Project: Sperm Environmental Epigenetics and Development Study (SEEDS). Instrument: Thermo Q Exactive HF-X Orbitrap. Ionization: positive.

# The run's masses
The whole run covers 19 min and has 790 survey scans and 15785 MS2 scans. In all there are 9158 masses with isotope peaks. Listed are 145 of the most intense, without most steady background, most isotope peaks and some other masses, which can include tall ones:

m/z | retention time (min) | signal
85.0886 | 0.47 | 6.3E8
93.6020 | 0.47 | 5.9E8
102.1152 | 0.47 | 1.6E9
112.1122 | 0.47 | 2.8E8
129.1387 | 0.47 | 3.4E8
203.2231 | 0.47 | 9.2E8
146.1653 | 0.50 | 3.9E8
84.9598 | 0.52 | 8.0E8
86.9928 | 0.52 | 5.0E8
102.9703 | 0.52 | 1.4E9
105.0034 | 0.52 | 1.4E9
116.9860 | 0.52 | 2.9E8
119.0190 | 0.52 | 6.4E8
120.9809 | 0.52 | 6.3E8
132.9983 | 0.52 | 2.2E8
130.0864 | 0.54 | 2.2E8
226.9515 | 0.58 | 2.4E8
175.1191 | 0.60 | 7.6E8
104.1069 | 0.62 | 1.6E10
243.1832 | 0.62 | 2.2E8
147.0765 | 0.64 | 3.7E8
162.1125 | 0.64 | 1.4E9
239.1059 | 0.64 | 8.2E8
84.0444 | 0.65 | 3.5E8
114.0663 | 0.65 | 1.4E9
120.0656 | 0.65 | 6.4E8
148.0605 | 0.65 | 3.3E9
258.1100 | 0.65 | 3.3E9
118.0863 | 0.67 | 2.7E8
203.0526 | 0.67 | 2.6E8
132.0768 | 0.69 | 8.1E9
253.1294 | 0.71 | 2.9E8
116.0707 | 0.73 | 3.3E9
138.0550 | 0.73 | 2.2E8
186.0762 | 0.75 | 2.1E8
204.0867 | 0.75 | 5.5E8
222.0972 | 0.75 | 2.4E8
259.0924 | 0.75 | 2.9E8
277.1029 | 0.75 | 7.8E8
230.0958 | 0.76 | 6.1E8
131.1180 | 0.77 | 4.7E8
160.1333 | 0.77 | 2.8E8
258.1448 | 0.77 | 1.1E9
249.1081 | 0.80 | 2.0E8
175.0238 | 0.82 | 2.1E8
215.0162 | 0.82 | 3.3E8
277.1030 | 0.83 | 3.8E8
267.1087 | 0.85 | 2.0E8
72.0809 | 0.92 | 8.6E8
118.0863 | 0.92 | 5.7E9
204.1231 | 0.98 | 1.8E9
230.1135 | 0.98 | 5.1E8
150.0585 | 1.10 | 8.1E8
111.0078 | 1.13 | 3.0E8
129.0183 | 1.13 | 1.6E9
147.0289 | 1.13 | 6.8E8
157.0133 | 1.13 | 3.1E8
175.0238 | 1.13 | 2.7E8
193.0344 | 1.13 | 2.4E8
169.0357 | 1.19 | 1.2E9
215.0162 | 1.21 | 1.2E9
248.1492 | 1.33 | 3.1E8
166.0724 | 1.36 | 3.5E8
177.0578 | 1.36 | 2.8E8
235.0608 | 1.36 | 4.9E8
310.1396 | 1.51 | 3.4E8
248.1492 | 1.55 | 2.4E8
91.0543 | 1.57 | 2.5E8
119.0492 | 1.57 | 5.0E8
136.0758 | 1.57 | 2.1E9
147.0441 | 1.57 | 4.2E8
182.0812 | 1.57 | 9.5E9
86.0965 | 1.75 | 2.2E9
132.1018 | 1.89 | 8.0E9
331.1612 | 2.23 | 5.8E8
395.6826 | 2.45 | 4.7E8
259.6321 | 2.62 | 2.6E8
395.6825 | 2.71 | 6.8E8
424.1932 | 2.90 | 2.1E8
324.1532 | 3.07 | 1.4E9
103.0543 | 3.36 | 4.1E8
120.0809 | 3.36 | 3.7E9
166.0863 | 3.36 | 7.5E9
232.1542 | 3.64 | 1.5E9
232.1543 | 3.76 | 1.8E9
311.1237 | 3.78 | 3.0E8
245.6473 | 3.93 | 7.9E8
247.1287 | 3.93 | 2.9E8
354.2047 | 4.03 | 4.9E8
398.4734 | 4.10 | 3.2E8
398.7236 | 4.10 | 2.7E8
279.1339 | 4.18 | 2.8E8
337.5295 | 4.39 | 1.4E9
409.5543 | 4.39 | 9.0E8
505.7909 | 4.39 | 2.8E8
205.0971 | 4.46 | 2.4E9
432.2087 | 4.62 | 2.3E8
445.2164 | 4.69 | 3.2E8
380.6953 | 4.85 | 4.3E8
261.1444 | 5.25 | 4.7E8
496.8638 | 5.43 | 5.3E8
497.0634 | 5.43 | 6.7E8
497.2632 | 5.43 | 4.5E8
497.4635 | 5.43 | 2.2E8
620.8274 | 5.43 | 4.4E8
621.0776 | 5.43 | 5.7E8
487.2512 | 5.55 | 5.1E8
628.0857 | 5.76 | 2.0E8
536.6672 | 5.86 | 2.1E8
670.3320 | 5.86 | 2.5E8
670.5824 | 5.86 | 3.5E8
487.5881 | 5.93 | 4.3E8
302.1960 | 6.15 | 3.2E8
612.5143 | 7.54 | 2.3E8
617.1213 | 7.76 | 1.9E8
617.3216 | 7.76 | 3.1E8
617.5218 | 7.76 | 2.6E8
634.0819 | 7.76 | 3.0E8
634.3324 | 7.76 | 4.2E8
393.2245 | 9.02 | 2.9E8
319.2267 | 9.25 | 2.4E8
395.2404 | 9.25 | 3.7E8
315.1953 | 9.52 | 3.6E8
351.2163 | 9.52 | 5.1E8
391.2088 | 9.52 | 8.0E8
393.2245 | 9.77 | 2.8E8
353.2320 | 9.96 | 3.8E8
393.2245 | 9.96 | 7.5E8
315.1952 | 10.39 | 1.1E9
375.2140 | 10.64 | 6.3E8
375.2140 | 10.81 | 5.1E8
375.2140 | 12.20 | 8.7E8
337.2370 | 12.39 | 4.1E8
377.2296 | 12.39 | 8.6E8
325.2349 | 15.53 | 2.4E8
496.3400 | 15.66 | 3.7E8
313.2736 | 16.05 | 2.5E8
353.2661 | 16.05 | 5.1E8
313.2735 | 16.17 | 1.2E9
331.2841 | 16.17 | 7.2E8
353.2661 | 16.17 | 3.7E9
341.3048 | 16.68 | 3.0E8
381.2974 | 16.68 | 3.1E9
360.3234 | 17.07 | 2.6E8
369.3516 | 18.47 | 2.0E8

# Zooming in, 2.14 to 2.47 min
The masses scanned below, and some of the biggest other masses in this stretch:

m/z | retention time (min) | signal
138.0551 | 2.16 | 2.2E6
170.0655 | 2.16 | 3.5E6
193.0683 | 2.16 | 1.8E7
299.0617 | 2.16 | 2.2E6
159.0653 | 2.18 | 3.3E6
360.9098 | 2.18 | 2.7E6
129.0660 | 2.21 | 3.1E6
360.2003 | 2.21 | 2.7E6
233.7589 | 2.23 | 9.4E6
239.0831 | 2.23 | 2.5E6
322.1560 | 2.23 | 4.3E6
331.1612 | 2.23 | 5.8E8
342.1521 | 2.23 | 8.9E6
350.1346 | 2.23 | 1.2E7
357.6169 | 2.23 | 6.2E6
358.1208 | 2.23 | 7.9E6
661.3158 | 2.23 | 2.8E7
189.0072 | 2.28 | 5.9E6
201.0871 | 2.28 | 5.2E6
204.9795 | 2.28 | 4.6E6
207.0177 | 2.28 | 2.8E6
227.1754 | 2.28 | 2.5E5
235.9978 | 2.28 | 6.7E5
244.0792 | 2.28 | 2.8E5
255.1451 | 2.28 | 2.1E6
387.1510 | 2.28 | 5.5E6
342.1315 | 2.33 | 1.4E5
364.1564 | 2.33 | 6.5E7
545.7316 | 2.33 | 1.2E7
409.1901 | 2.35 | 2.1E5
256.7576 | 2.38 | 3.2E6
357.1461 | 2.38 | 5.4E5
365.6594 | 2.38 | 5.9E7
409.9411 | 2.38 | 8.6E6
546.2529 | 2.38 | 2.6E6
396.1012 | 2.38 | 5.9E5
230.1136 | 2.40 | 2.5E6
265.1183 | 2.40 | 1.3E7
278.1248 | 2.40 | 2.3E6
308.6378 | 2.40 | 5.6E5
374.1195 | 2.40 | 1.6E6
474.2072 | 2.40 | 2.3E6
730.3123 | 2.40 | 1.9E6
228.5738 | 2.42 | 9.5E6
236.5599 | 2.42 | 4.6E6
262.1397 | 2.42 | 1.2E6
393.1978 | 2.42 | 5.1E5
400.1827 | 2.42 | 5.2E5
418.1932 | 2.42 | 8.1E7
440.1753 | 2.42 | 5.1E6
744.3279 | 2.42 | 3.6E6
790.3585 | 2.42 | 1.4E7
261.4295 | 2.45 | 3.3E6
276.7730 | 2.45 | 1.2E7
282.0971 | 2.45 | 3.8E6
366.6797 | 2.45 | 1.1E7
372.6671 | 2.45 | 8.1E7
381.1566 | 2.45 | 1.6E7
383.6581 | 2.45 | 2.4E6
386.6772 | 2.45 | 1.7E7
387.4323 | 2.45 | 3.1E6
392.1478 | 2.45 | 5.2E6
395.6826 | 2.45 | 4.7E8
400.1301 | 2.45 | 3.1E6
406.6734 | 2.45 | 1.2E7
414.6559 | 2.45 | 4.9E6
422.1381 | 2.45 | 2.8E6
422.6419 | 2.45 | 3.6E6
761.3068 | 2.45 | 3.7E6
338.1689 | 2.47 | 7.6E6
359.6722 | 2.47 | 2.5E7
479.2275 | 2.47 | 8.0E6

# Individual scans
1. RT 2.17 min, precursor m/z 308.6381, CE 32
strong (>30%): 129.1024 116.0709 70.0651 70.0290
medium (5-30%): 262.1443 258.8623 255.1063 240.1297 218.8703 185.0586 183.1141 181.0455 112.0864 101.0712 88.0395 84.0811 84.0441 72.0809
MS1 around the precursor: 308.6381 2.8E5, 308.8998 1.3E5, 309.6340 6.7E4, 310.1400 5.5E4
By mass alone: 101.0712 C4H9N2O+, 88.0395 C3H6NO2+, 84.0811 C5H10N+, 84.0441 C4H6NO+, 72.0809 C4H10N+, 70.0651 C4H8N+, 70.0290 C3H4NO+. Often a marker: 84.0811 (lysine or pipecolate immonium), 70.0651 (proline immonium); isomers are possible. No confident formula. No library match.

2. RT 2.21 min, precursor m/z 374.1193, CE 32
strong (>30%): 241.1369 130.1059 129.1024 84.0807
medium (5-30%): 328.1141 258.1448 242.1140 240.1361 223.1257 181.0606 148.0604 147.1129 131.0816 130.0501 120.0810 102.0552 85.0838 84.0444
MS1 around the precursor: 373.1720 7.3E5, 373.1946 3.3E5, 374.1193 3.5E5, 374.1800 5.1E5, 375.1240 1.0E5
Ion C14H20N3O9+, likely [M+H]+ of C14H19N3O9; structure open. A better scan would help confirm this. The spectrum may be mixed.
Possible structures (probability):
- Glu-Glu-Asp, NC(CCC(=O)O)C(=O)NC(CCC(=O)O)C(=O)NC(CC(=O)O)C(=O)O as [M+H-H2O]+ 10%
- O=C(O)CCC(NC(=O)C1CCC(=O)N1)C(=O)NC(CC(=O)O)C(=O)O as [M+H]+ (in silico) 9%
- other 81%
Annotated peaks:
- 84.0444: C4H6NO+
- 84.0807: C5H10N+
- 102.0552: C4H8NO2+
- 120.0810: C8H10N+
- 129.1024: C6H13N2O+
- 130.0501: C5H8NO3+
- 131.0816: C5H11N2O2+
- 147.1129: C6H15N2O2+
- 148.0604: C5H10NO4+
- 181.0606: C8H9N2O3+
- 240.1361: C13H20O4+•
- 242.1140: C10H16N3O4+
- 258.1448: C11H20N3O4+
- 328.1141: C13H18N3O7+ (loss of CH2O2)

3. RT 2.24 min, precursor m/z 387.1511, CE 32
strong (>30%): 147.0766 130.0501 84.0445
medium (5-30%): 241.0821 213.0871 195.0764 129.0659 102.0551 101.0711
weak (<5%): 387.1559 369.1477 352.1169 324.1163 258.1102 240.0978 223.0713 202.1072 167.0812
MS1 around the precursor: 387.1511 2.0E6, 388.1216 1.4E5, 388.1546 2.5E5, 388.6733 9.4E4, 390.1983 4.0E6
Ion formula C15H23N4O8+; adduct and structure open.
Possible structures (probability):
- Glu-Glu-Gln, NC(=O)CCC(NC(=O)C(CCC(=O)O)NC(=O)C(N)CCC(=O)O)C(=O)O as [M+H-H2O]+ 20%
- NC(=O)CCC(NC(=O)C(CCC(=O)O)NC(=O)C1CCC(=O)N1)C(=O)O as [M+H]+ (in silico) 9%
- other 71%
Annotated peaks:
- 84.0445: C4H6NO+
- 101.0711: C4H9N2O+
- 102.0551: C4H8NO2+
- 129.0659: C5H9N2O2+
- 130.0501: C5H8NO3+
- 147.0766: C5H11N2O3+
- 167.0812: C8H11N2O2+
- 195.0764: C9H11N2O3+
- 213.0871: C9H13N2O4+
- 241.0821: C10H13N2O5+
- 387.1559: C15H23N4O8+ (precursor)

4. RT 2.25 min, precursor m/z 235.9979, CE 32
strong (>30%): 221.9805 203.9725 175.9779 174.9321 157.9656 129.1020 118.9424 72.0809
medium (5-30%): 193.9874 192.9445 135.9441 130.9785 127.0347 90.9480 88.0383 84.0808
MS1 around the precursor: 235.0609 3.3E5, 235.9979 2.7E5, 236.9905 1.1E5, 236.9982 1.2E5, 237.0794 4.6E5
Likely inorganic or metal-containing ion.

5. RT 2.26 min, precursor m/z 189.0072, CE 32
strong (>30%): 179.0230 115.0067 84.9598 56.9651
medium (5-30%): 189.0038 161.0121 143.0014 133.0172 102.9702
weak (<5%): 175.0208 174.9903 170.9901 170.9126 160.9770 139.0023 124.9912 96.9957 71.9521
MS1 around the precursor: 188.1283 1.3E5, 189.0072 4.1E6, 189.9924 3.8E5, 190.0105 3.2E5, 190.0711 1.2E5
Likely calcium adduct ion: CaC5H9O5+.

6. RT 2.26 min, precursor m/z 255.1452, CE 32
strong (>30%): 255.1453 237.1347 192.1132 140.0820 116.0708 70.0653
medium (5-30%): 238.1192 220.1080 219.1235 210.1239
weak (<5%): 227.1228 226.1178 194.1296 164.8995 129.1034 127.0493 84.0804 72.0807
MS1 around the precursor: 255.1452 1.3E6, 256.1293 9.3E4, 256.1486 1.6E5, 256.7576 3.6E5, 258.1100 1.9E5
Tentatively Argpyrimidine, Cc1nc(NCCCC(N)C(=O)O)nc(C)c1O (C11H18N4O3, [M+H]+). Class: Carboxylic acids and derivatives.
Possible structures for C11H18N4O3 [M+H]+ (probability):
- Argpyrimidine, Cc1nc(NCCCC(N)C(=O)O)nc(C)c1O 67%
- Cc1nc(NC(CCCN)C(=O)O)nc(C)c1O 7%
- other 26%
Annotated peaks:
- 70.0653: C4H8N+
- 116.0708: C5H10NO2+
- 140.0820: C6H10N3O+
- 192.1132: C10H14N3O+ (loss of CH5NO2)
- 210.1239: C10H16N3O2+ (loss of CH3NO)
- 219.1235: C11H15N4O+ (loss of 2 H2O)
- 220.1080: C11H14N3O2+ (loss of H2O + NH3)
- 237.1347: C11H17N4O2+ (loss of H2O)
- 238.1192: C11H16N3O3+ (loss of NH3)
- 255.1453: C11H19N4O3+ (precursor)

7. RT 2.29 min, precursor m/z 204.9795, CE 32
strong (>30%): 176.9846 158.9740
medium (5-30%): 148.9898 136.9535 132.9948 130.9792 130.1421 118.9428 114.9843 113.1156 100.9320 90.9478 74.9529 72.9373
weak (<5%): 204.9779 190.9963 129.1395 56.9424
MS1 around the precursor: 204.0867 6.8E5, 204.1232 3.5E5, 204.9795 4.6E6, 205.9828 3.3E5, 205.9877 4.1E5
Likely inorganic or metal-containing ion.

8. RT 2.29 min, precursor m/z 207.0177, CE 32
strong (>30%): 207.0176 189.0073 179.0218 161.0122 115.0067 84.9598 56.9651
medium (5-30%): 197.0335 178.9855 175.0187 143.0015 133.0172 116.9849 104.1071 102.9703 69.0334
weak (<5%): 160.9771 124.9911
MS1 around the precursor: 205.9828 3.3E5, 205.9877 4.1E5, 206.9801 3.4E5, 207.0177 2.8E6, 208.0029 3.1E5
Likely calcium adduct ion: CaC5H11O6+.

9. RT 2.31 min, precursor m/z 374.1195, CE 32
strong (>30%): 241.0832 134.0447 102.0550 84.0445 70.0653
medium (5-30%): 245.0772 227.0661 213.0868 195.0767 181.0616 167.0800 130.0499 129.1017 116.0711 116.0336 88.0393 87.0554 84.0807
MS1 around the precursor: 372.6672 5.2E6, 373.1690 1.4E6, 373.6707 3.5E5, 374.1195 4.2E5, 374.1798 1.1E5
Ion C14H20N3O9+, likely [M+H]+ of C14H19N3O9; structure open. The spectrum may be mixed.
Possible structures (probability):
- Glu-Glu-Asp, NC(CCC(=O)O)C(=O)NC(CCC(=O)O)C(=O)NC(CC(=O)O)C(=O)O as [M+H-H2O]+ 11%
- O=C(O)CCC(NC(=O)C1CCC(=O)N1)C(=O)NC(CC(=O)O)C(=O)O as [M+H]+ (in silico) 10%
- other 79%
Annotated peaks:
- 70.0653: C4H8N+
- 84.0445: C4H6NO+
- 84.0807: C5H10N+
- 87.0554: C3H7N2O+
- 88.0393: C3H6NO2+
- 102.0550: C4H8NO2+
- 116.0336: C4H6NO3+
- 116.0711: C5H10NO2+
- 129.1017: C6H13N2O+
- 130.0499: C5H8NO3+
- 134.0447: C4H8NO4+
- 181.0616: C8H9N2O3+
- 195.0767: C9H11N2O3+
- 213.0868: C9H13N2O4+
- 227.0661: C9H11N2O5+
- 245.0772: C9H13N2O6+

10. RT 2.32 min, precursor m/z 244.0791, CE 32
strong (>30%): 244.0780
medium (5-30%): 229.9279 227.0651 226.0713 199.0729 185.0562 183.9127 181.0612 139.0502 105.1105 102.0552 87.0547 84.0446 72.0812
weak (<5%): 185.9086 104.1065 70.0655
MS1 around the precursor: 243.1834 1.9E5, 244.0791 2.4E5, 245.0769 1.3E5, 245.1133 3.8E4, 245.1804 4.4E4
Best ion formula, uncertain: C8H15NNaO6+. A better scan would help confirm this.

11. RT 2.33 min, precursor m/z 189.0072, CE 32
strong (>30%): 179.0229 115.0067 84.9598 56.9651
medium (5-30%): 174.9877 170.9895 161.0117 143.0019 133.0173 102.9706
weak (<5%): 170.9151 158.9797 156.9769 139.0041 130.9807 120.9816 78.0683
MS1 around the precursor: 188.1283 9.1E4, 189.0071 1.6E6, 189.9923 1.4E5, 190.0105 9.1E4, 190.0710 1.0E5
Likely calcium adduct ion: CaC5H9O5+.

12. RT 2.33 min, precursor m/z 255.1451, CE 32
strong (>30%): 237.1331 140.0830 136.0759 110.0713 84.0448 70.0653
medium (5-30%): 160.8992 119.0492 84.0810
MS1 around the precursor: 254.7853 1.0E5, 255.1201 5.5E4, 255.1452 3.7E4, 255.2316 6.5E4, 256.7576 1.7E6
Best ion formula, uncertain: C11H19N4O3+. The spectrum may be mixed.
Possible structures for C11H18N4O3 [M+H]+ (probability):
- Argpyrimidine, Cc1nc(NCCCC(N)C(=O)O)nc(C)c1O 10%
- other 90%
Annotated peaks:
- 70.0653: C4H8N+
- 84.0448: C4H6NO+
- 84.0810: C5H10N+
- 110.0713: C5H8N3+
- 119.0492: C8H7O+
- 136.0759: C8H10NO+

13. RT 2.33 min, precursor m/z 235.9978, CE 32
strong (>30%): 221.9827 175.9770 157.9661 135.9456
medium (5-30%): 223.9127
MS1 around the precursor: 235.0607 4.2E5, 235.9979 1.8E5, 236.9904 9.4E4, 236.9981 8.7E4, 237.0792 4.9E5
Likely inorganic or metal-containing ion.

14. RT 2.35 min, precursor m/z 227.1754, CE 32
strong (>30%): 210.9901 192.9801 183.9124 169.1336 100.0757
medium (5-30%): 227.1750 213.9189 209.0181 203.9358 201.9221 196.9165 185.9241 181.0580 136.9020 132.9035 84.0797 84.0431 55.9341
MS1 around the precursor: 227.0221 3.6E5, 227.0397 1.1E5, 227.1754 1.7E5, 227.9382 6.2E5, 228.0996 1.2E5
Ion C12H23N2O2+, likely [M+H]+ of C12H22N2O2; structure open. The spectrum may be mixed.

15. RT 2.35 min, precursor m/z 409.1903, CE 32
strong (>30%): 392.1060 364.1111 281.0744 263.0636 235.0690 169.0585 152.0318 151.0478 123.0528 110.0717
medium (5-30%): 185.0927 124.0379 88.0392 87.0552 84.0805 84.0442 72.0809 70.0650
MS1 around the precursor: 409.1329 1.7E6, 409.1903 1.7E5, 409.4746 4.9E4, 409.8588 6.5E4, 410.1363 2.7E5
By mass alone: 110.0717 C5H8N3+, 88.0392 C3H6NO2+, 87.0552 C3H7N2O+, 84.0805 C5H10N+, 84.0442 C4H6NO+, 72.0809 C4H10N+, 70.0650 C4H8N+. Often a marker: 110.0717 (histidine immonium), 84.0442 (glutamate or glutamine fragment), 70.0650 (proline immonium); isomers are possible. No confident formula. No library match. The spectrum may be mixed.

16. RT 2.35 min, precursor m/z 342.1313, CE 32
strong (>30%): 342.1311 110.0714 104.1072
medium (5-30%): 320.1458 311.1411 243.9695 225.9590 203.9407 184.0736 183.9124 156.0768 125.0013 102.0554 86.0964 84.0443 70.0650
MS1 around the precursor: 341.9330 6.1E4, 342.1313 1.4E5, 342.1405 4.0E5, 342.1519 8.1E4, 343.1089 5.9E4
Best ion formula, uncertain: C12H25NO8P+. The spectrum may be mixed.
Possible structures for C12H24NO8P [M+H]+ (probability):
- CC(=O)OCC(COP(=O)([O-])OCC[N+](C)(C)C)OC(C)=O 44%
- other 56%
Annotated peaks:
- 70.0650: C4H8N+
- 84.0443: C4H6NO+
- 86.0964: C5H12N+
- 102.0554: C4H8NO2+
- 104.1072: C5H14NO+
- 184.0736: C5H15NO4P+
- 342.1311: C12H25NO8P+ (precursor)

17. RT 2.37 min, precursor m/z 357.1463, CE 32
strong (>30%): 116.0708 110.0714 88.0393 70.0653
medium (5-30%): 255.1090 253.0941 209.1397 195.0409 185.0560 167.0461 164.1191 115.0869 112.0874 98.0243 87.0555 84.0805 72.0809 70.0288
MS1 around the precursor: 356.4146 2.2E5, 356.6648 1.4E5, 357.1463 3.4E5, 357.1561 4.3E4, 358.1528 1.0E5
By mass alone: 116.0708 C5H10NO2+, 115.0869 C5H11N2O+, 112.0874 C5H10N3+, 110.0714 C5H8N3+, 98.0243 C4H4NO2+, 88.0393 C3H6NO2+, 87.0555 C3H7N2O+, 84.0805 C5H10N+, 72.0809 C4H10N+, 70.0653 C4H8N+, 70.0288 C3H4NO+. Often a marker: 110.0714 (histidine immonium), 70.0653 (proline immonium); isomers are possible. No confident formula. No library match. The spectrum may be mixed.

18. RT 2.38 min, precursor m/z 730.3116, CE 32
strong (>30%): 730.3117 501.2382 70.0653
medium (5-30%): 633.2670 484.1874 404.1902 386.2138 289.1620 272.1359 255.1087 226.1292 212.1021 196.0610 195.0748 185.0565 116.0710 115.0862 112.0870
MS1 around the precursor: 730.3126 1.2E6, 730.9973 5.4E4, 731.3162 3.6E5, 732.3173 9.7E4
Ion C27H44N11O13+, likely [M+H]+ of C27H43N11O13; structure open. Class: Peptidomimetics.
Possible structures for C27H43N11O13 [M+H]+ (probability):
- N=C(N)NCCCC(NC(=O)C(CC(=O)O)NC(=O)C(CC(=O)O)NC(=O)C(N)CC(N)=O)C(=O)NC(CC(N)=O)C(=O)N1CCCC1C(=O)O (in silico) 11%
- other 89%
Annotated peaks:
- 70.0653: C4H8N+
- 112.0870: C5H10N3+
- 115.0862: C5H11N2O+
- 116.0710: C5H10NO2+
- 212.1021: C7H12N6O2+•
- 255.1087: C10H15N4O4+
- 289.1620: C10H21N6O4+
- 501.2382: C14H33N10O10+
- 730.3117: C27H44N11O13+ (precursor)

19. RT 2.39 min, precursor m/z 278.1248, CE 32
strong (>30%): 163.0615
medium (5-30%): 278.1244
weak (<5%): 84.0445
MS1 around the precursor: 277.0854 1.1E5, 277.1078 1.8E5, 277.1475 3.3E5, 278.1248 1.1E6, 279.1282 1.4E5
Likely Queuine, Nc1nc2[nH]cc(CNC3C=CC(O)C3O)c2c(=O)[nH]1 (C12H15N5O3, [M+H]+). Class: Pyrrolopyrimidines.
Possible structures for C12H15N5O3 [M+H]+ (probability):
- Queuine, Nc1nc2[nH]cc(CNC3C=CC(O)C3O)c2c(=O)[nH]1 80%
- other 20%
Annotated peaks:
- 163.0615: C7H7N4O+ (*Cc1c[nH]c2nc(N)[nH]c(=O)c12)
- 278.1244: C12H16N5O3+ (precursor)

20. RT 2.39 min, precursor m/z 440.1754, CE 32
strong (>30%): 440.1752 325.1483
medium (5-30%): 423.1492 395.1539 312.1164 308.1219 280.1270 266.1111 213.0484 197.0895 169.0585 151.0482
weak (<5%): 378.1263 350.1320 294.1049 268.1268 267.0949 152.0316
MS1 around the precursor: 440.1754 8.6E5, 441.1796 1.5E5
Ion C16H27N5NaO8+, likely [M+Na]+ of C16H27N5O8; structure open.
Annotated peaks:
- 151.0482: C5H8N2NaO2+
- 152.0316: C5H7NNaO3+
- 169.0585: C5H10N2NaO3+
- 197.0895: C7H14N2NaO3+
- 213.0484: C6H10N2NaO5+
- 266.1111: C10H17N3NaO4+
- 267.0949: C10H16N2NaO5+
- 268.1268: C10H19N3NaO4+
- 280.1270: C11H19N3NaO4+
- 294.1049: C8H16N5O7+
- 308.1219: C12H19N3NaO5+
- 325.1483: C12H22N4NaO5+
- 378.1263: C15H21N3NaO7+ (loss of CH6N2O)
- 395.1539: C15H24N4NaO7+ (loss of CH3NO)
- 423.1492: C16H24N4NaO8+ (loss of NH3)
- 440.1752: C16H27N5NaO8+ (precursor)

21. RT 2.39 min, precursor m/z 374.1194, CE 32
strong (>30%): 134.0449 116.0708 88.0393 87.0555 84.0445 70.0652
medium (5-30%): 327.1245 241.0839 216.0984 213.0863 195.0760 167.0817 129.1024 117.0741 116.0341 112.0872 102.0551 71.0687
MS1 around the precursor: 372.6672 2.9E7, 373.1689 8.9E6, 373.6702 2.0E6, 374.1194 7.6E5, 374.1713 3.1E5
Ion C14H20N3O9+, likely [M+H]+ of C14H19N3O9; structure open. A better scan would help confirm this. The spectrum may be mixed.
Possible structures (probability):
- Glu-Glu-Asp, NC(CCC(=O)O)C(=O)NC(CCC(=O)O)C(=O)NC(CC(=O)O)C(=O)O as [M+H-H2O]+ 10%
- O=C(O)CCC(NC(=O)C1CCC(=O)N1)C(=O)NC(CC(=O)O)C(=O)O as [M+H]+ (in silico) 9%
- other 81%
Annotated peaks:
- 70.0652: C4H8N+
- 84.0445: C4H6NO+
- 87.0555: C3H7N2O+
- 88.0393: C3H6NO2+
- 102.0551: C4H8NO2+
- 112.0872: C5H10N3+
- 116.0341: C4H6NO3+
- 116.0708: C5H10NO2+
- 129.1024: C6H13N2O+
- 134.0449: C4H8NO4+
- 167.0817: C8H11N2O2+
- 195.0760: C9H11N2O3+
- 213.0863: C9H13N2O4+
- 216.0984: C8H14N3O4+
- 241.0839: C13H11N3O2+•

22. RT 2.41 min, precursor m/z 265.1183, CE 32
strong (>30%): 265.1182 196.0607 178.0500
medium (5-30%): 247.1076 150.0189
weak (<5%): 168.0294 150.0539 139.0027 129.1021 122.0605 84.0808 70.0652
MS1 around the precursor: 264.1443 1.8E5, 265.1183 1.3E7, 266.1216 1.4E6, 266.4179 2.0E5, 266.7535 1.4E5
Ion C13H17N2O4+, likely [M+H]+ of C13H16N2O4; structure open.
Annotated peaks:
- 150.0189: C7H4NO3+
- 178.0500: C9H8NO3+ (loss of C4H9NO)
- 196.0607: C9H10NO4+ (loss of C4H7N)
- 247.1076: C13H15N2O3+ (loss of H2O)
- 265.1182: C13H17N2O4+ (precursor)

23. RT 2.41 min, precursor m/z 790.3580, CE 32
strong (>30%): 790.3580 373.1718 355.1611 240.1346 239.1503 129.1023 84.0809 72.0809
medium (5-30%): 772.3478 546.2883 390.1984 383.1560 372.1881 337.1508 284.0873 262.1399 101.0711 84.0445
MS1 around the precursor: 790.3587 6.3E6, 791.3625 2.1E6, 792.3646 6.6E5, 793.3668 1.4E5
Ion C31H52N9O15+, likely [M+H]+ of C31H51N9O15; structure open.
Annotated peaks:
- 72.0809: C4H10N+
- 84.0445: C4H6NO+
- 84.0809: C5H10N+
- 101.0711: C4H9N2O+
- 129.1023: C6H13N2O+
- 239.1503: C11H19N4O2+
- 240.1346: C11H18N3O3+
- 262.1399: C10H20N3O5+
- 284.0873: C11H14N3O6+
- 772.3478: C31H50N9O14+ (loss of H2O)
- 790.3580: C31H52N9O15+ (precursor)

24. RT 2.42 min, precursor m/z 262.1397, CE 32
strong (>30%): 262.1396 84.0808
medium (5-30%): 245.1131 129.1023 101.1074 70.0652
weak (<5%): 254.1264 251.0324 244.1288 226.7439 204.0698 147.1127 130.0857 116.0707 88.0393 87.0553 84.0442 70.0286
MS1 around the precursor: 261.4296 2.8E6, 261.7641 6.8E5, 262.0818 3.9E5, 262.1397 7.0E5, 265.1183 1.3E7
Comes out with scan 23, whose fragments include this mass, so it may be a piece formed before the scan. Without that clue: Ion formula C10H20N3O5+; adduct and structure open. Class: Carboxylic acids and derivatives.
Annotated peaks:
- 70.0652: C4H8N+
- 84.0808: C5H10N+
- 101.1074: C5H13N2+
- 129.1023: C6H13N2O+
- 147.1127: C6H15N2O2+
- 245.1131: C10H17N2O5+ (loss of NH3)
- 262.1396: C10H20N3O5+ (precursor)

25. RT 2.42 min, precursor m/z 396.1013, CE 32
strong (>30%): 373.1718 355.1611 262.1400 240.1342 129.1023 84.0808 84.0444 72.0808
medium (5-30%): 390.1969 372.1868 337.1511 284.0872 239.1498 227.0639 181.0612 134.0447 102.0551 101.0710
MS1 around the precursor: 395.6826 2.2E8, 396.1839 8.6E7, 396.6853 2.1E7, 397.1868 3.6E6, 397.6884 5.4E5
Best ion formula, uncertain: C14H19N3NaO9+. A better scan would help confirm this. The spectrum may be mixed.
Annotated peaks:
- 72.0808: C4H10N+
- 84.0444: C4H6NO+
- 84.0808: C5H10N+
- 101.0710: C4H9N2O+
- 102.0551: C4H8NO2+
- 129.1023: C6H13N2O+
- 134.0447: C4H8NO4+
- 181.0612: C8H9N2O3+
- 227.0639: C7H12N2NaO5+
- 240.1342: C11H18N3O3+
- 284.0872: C11H14N3O6+

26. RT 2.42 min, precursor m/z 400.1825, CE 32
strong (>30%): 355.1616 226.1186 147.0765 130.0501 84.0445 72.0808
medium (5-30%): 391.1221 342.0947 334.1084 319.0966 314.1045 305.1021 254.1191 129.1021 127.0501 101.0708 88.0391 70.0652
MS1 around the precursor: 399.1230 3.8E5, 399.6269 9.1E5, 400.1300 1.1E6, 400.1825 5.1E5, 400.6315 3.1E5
Best ion formula, uncertain: C16H26N5O7+. The spectrum may be mixed.
Annotated peaks:
- 70.0652: C4H8N+
- 72.0808: C4H10N+
- 84.0445: C4H6NO+
- 88.0391: C3H6NO2+
- 101.0708: C4H9N2O+
- 127.0501: C5H7N2O2+
- 129.1021: C6H13N2O+
- 130.0501: C5H8NO3+
- 147.0765: C5H11N2O3+
- 226.1186: C10H16N3O3+
- 355.1616: C15H23N4O6+ (loss of CH3NO)

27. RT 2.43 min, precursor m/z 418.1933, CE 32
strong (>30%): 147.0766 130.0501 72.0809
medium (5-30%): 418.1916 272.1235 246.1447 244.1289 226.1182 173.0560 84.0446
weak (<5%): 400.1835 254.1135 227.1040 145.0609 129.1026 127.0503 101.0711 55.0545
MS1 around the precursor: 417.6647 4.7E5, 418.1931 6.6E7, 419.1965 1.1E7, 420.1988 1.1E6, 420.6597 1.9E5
Elutes with scan 20, and the two masses fit one molecule, C16H27N5O8, as [M+Na]+ there and [M+H]+ here. So this ion is probably C16H28N5O8+.
Possible structures for C16H27N5O8 [M+H]+ (probability):
- CC(C)C(NC(=O)CNC(=O)C(N)CC(=O)O)C(=O)NC(CCC(N)=O)C(=O)O (in silico) 7%
- CC(C)C(NC(=O)C(CC(=O)O)NC(=O)CN)C(=O)NC(CCC(N)=O)C(=O)O (in silico) 6%
- other 87%
Annotated peaks:
- 72.0809: C4H10N+
- 84.0446: C4H6NO+
- 101.0711: C4H9N2O+
- 130.0501: C5H8NO3+
- 145.0609: C5H9N2O3+
- 147.0766: C5H11N2O3+
- 173.0560: C6H9N2O4+
- 226.1182: C10H16N3O3+
- 244.1289: C10H18N3O4+
- 246.1447: C10H20N3O4+
- 272.1235: C11H18N3O5+
- 418.1916: C16H28N5O8+ (precursor)

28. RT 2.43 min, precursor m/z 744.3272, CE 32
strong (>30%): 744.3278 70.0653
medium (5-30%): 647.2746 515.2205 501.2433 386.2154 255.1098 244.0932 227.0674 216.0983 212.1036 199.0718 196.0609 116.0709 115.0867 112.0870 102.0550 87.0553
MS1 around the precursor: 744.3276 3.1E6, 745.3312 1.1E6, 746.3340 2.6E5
Ion C28H46N11O13+, likely [M+H]+ of C28H45N11O13; structure open. Class: Polypeptides.
Possible structures for C28H45N11O13 [M+H]+ (probability):
- N=C(N)NCCCC(NC(=O)C(CC(=O)O)NC(=O)C(CCC(=O)O)NC(=O)C(N)CC(N)=O)C(=O)NC(CC(N)=O)C(=O)N1CCCC1C(=O)O (in silico) 13%
- other 87%
Annotated peaks:
- 70.0653: C4H8N+
- 87.0553: C3H7N2O+
- 102.0550: C4H8NO2+
- 112.0870: C5H10N3+
- 115.0867: C5H11N2O+
- 116.0709: C5H10NO2+
- 196.0609: C9H10NO4+
- 199.0718: C8H11N2O4+
- 212.1036: C9H14N3O3+
- 216.0983: C8H14N3O4+
- 244.0932: C9H14N3O5+
- 386.2154: C15H28N7O5+
- 647.2746: C23H39N10O12+ (loss of C5H7NO)
- 744.3278: C28H46N11O13+ (precursor)

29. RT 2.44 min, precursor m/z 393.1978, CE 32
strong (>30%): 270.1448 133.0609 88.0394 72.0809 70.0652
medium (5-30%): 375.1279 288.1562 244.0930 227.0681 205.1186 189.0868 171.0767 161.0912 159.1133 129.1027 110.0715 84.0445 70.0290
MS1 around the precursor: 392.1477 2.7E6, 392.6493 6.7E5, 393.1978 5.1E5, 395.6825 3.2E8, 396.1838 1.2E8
Best ion formula, uncertain: C15H29N4O8+. This ion alone may not settle the call. The spectrum may be mixed.
Annotated peaks:
- 70.0290: C3H4NO+
- 70.0652: C4H8N+
- 72.0809: C4H10N+
- 84.0445: C4H6NO+
- 88.0394: C3H6NO2+
- 110.0715: C5H8N3+
- 129.1027: C6H13N2O+
- 133.0609: C4H9N2O3+
- 159.1133: C7H15N2O2+
- 171.0767: C7H11N2O3+
- 189.0868: C7H13N2O4+
- 205.1186: C8H17N2O4+
- 244.0930: C9H14N3O5+
- 270.1448: C12H20N3O4+
- 288.1562: C12H22N3O5+

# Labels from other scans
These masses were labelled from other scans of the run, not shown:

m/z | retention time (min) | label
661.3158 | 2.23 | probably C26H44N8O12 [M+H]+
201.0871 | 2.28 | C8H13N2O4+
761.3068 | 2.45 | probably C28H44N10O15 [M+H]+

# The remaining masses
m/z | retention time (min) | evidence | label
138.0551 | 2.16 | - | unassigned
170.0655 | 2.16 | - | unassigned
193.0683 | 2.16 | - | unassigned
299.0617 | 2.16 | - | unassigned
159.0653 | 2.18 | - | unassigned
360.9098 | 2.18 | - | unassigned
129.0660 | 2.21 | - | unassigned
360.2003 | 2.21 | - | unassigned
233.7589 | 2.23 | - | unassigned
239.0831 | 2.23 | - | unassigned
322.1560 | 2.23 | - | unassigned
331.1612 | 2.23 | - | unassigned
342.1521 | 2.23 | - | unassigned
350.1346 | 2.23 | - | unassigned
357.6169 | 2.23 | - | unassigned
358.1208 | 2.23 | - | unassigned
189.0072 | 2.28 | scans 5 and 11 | probably a calcium adduct ion
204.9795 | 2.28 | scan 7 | probably an inorganic or metal-containing ion
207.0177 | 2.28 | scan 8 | probably a calcium adduct ion
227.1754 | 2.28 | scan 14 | probably C12H22N2O2 [M+H]+ (the spectrum may be mixed)
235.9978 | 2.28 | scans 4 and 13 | probably an inorganic or metal-containing ion
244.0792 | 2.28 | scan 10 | tentatively C8H15NNaO6+
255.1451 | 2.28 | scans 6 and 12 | tentatively Argpyrimidine, C11H18N4O3 [M+H]+
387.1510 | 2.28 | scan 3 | C15H23N4O8+
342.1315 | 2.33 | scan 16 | tentatively C12H25NO8P+ (the spectrum may be mixed)
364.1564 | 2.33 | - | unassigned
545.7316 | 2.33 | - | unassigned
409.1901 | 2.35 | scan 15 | unassigned
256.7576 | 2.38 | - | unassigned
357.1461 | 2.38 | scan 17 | unassigned
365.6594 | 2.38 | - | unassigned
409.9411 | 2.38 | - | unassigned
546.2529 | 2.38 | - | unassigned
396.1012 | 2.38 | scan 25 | tentatively C14H19N3NaO9+ (the spectrum may be mixed)
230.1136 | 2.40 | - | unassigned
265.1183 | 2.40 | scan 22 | probably C13H16N2O4 [M+H]+
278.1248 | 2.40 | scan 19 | likely Queuine, C12H15N5O3 [M+H]+
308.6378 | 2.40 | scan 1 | unassigned
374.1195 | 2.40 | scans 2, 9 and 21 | probably C14H19N3O9 [M+H]+ (the spectrum may be mixed)
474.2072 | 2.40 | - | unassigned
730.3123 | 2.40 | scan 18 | probably C27H43N11O13 [M+H]+
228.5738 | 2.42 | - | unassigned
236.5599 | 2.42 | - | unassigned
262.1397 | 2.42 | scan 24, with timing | C10H20N3O5+, probably an in-source fragment of the molecule that gives 790.3585 (C31H51N9O15)
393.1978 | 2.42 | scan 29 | tentatively C15H29N4O8+ (the spectrum may be mixed)
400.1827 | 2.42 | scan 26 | tentatively C16H26N5O7+ (the spectrum may be mixed)
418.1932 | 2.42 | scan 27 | probably C16H27N5O8 [M+H]+
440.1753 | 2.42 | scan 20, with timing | probably [M+Na]+ of the molecule that gives 418.1932 (C16H27N5O8)
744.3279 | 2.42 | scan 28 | probably C28H45N11O13 [M+H]+
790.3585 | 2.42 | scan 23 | probably C31H51N9O15 [M+H]+
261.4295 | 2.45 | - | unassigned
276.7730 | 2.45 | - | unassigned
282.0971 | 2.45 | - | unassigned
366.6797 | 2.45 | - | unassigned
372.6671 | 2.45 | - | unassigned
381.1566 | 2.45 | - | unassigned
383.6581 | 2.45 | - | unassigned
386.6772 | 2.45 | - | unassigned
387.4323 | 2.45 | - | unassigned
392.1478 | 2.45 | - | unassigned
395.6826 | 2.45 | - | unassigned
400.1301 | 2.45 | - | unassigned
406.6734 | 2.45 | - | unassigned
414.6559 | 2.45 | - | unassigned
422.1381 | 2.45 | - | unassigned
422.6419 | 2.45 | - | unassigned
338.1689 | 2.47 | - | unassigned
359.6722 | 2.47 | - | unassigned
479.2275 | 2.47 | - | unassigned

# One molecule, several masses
- At 2.42 min, 2 masses probably come from one molecule, C16H27N5O8: 418.1932 [M+H]+ and 440.1753 [M+Na]+.
- At 2.42 min, 2 masses probably come from one molecule, C31H51N9O15: 790.3585 [M+H]+ and 262.1397 fragment.